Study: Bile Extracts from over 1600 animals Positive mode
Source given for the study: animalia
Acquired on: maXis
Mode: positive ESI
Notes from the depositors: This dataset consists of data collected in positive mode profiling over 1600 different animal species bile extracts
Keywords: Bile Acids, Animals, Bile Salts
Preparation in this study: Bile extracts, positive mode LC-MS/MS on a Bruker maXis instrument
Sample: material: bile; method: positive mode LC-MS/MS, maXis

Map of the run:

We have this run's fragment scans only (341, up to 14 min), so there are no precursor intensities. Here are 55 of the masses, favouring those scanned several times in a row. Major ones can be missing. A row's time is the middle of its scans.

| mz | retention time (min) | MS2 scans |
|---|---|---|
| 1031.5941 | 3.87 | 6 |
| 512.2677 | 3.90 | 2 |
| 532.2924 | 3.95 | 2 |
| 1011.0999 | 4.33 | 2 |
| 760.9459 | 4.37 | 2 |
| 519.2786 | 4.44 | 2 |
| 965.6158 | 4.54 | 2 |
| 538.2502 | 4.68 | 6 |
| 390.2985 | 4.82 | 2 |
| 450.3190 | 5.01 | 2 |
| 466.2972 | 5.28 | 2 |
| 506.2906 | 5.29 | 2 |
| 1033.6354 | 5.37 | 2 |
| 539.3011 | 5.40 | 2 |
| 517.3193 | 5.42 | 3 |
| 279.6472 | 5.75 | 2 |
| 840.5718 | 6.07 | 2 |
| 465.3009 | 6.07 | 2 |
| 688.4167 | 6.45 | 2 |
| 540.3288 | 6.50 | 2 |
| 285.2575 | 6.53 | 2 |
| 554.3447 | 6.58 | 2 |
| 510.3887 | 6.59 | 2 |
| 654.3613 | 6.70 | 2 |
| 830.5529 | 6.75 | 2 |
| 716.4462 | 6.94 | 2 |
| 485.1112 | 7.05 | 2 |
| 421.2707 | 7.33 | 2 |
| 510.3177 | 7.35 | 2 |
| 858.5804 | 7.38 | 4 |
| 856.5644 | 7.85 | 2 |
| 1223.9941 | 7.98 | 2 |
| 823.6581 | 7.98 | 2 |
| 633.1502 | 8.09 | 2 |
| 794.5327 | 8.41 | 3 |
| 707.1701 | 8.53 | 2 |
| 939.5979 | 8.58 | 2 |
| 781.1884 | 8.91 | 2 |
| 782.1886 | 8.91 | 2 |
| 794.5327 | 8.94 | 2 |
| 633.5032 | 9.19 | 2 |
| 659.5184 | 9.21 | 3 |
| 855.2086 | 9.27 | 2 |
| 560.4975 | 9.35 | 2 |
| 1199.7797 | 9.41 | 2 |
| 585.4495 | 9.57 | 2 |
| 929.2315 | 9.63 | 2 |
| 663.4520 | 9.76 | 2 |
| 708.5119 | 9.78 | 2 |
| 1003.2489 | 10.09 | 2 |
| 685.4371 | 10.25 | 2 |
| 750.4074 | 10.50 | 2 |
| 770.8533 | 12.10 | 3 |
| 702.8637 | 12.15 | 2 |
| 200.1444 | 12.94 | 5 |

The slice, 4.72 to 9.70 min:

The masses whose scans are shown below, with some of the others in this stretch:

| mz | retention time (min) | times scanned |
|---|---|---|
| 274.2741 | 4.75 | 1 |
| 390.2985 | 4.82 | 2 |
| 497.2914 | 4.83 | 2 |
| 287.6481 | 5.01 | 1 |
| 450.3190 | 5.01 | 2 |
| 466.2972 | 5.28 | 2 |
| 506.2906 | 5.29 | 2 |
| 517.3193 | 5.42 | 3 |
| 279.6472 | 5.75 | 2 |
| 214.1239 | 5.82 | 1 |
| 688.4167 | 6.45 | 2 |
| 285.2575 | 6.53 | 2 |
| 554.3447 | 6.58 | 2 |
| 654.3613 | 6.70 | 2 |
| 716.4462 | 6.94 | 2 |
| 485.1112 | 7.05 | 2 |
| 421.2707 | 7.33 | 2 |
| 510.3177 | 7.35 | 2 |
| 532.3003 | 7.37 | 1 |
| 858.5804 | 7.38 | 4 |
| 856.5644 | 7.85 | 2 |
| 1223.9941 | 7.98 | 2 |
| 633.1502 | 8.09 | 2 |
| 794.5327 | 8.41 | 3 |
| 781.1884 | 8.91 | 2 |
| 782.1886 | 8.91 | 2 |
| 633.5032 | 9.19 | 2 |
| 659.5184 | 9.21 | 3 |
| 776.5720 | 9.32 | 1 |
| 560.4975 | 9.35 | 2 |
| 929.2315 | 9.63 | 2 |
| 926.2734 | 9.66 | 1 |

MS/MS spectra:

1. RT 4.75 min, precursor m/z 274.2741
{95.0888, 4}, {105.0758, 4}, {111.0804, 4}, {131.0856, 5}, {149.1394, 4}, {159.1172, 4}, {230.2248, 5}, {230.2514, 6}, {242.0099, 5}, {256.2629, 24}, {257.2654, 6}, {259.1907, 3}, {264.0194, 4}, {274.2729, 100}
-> Ion formula C16H36NO2+; adduct and structure open.

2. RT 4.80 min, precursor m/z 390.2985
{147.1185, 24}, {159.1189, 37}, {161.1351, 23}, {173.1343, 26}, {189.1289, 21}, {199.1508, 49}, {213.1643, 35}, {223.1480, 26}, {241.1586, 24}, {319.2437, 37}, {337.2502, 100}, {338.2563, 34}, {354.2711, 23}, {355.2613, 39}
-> Ion formula C24H40NO3+; adduct and structure open. A better scan would help confirm this. Some main peaks are unassigned, so the spectrum may be mixed.

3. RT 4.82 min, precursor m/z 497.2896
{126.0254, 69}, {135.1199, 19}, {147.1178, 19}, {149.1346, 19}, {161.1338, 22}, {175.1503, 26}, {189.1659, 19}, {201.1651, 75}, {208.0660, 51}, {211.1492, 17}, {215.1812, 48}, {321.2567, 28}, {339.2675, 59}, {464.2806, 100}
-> Likely formula C27H48O8S ([M+H-2H2O]+, ion C27H45O6S+). A better scan would help confirm this. Confidence 0.77.
Chance of each structure for C27H48O8S [M+H-2H2O]+:
- CC(COS(=O)(=O)O)C(O)CCC(C)C1CCC2C3C(O)CC4CC(O)CCC4(C)C3CC(O)C12C, p=0.04
- CC(CO)C(CCC(C)C1CCC2C3C(O)CC4CC(O)CCC4(C)C3CC(O)C12C)OS(=O)(=O)O (in silico), p=0.04
- 5b-Cyprinol sulfate, CC(CCCC(CO)COS(=O)(=O)O)C1CCC2C3C(O)CC4CC(O)CCC4(C)C3CC(O)C12C, p=0.03
- something else, p=0.89
Peaks:
- 147.1178 C11H15+
- 161.1338 C12H17+
- 175.1503 C13H19+
- 189.1659 C14H21+
- 201.1651 C15H21+
- 211.1492 C16H19+
- 215.1812 C16H23+
- 321.2567 C24H33+
- 339.2675 C24H35O+

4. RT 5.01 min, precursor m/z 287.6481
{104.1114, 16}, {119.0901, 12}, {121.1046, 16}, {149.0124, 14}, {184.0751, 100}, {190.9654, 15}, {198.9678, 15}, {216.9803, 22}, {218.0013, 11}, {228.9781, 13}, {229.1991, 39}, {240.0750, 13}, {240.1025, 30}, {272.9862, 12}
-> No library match. No formula scored well.

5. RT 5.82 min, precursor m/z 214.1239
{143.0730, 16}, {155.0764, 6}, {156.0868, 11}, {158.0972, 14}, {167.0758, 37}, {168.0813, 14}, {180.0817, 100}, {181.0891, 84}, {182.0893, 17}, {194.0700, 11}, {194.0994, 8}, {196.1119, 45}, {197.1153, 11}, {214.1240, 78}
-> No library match. Candidate ion formulas, none certain: C14H16NO+, score 0.81. Top candidate: [M+H]+ of C14H15NO. Under C14H16NO+: fragments: 196.1119 C14H14N+, 180.0817 C13H10N+, 158.0972 C11H12N+.

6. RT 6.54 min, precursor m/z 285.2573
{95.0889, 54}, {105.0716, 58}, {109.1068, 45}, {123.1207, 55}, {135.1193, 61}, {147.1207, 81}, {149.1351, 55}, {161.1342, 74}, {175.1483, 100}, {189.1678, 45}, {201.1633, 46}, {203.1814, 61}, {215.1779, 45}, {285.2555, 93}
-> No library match. No formula scored well. Low-mass fragments fit 161.1342 C12H17+, 105.0716 C8H9+.

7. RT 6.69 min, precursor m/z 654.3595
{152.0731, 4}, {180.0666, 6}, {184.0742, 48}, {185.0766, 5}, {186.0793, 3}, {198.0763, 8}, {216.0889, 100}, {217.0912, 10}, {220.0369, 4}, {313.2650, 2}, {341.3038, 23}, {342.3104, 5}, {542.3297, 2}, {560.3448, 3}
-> Best ion formula, uncertain: C30H57NO12P+. Confidence 0.63.
Peaks:
- 180.0666 C9H10NO3+
- 184.0742 C5H15NO4P+
- 198.0763 C9H12NO4+
- 216.0889 C9H14NO5+
- 220.0369 C7H11NO5P+
- 341.3038 C21H41O3+

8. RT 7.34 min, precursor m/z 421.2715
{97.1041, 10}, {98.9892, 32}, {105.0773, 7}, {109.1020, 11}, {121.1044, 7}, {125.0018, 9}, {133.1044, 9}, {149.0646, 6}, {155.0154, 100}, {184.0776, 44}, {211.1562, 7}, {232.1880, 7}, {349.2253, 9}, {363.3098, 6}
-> Best ion formula, uncertain: C21H42O6P+. A better scan would help confirm this. Some main peaks are unassigned, so the spectrum may be mixed.

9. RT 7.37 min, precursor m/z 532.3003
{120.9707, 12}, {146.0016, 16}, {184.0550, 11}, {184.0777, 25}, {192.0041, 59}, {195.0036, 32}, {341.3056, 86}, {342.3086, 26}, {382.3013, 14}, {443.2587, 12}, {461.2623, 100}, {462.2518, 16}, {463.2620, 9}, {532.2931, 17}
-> Likely formula C24H48NO8P ([M+Na]+, ion C24H48NNaO8P+). Confidence 0.78. Likely class: Glycerophospholipids.
Peaks:
- 146.0016 C4H5NO3P+
- 184.0777 C12H10NO+
- 192.0041 C3H8NNaO5P+
- 195.0036 C3H9NaO6P+
- 341.3056 C21H41O3+
- 461.2623 C21H43NaO7P+

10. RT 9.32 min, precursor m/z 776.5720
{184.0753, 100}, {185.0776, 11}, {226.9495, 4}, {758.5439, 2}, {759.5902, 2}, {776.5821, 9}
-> Probably PC 34:1;O, C42H82NO9P, as [M+H]+. Confidence 0.70.

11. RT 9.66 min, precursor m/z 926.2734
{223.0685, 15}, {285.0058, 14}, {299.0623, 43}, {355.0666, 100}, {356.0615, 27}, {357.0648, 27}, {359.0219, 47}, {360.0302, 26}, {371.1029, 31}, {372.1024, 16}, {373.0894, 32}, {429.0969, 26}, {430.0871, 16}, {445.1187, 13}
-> Likely siloxane background ion. A better scan would help confirm this. Confidence 0.93.

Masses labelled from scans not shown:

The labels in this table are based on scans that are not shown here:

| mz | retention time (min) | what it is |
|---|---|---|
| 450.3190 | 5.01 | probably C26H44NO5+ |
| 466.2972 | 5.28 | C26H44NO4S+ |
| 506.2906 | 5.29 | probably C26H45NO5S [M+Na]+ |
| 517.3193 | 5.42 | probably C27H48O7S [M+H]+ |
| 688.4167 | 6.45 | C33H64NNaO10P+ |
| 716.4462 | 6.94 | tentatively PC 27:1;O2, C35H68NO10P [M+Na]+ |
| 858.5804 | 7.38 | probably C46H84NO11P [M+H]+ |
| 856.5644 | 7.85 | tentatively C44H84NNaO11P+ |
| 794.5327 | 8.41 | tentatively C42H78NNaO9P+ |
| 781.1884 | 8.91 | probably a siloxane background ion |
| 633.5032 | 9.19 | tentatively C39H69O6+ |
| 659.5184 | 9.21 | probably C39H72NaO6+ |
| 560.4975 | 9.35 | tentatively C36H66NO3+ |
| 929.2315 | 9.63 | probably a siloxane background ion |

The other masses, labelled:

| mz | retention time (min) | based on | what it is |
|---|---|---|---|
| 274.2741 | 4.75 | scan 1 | probably C16H36NO2+ |
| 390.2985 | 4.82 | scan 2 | probably C24H40NO3+ (the spectrum may be mixed) |
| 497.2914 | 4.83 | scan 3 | probably C27H48O8S [M+H-2H2O]+ |
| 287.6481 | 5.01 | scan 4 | no label |
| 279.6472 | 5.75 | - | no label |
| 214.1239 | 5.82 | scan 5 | no label |
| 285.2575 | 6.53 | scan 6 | no label |
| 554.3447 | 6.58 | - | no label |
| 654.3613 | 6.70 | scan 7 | tentatively C30H57NO12P+ |
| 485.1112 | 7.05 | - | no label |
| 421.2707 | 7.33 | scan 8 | tentatively C21H42O6P+ (the spectrum may be mixed) |
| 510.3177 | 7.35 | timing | probably [M+H]+ of the molecule that gives 532.3003 (C24H48NO8P) |
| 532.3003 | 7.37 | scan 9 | probably C24H48NO8P [M+Na]+ |
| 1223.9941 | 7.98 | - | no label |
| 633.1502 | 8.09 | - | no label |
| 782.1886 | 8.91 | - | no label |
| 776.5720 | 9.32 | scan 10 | likely PC 34:1;O, C42H82NO9P [M+H]+ |
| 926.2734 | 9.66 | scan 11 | probably a siloxane background ion |

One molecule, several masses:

- At 7.37 min, 2 masses probably come from one molecule, C24H48NO8P: 532.3003 [M+Na]+ and 510.3177 [M+H]+.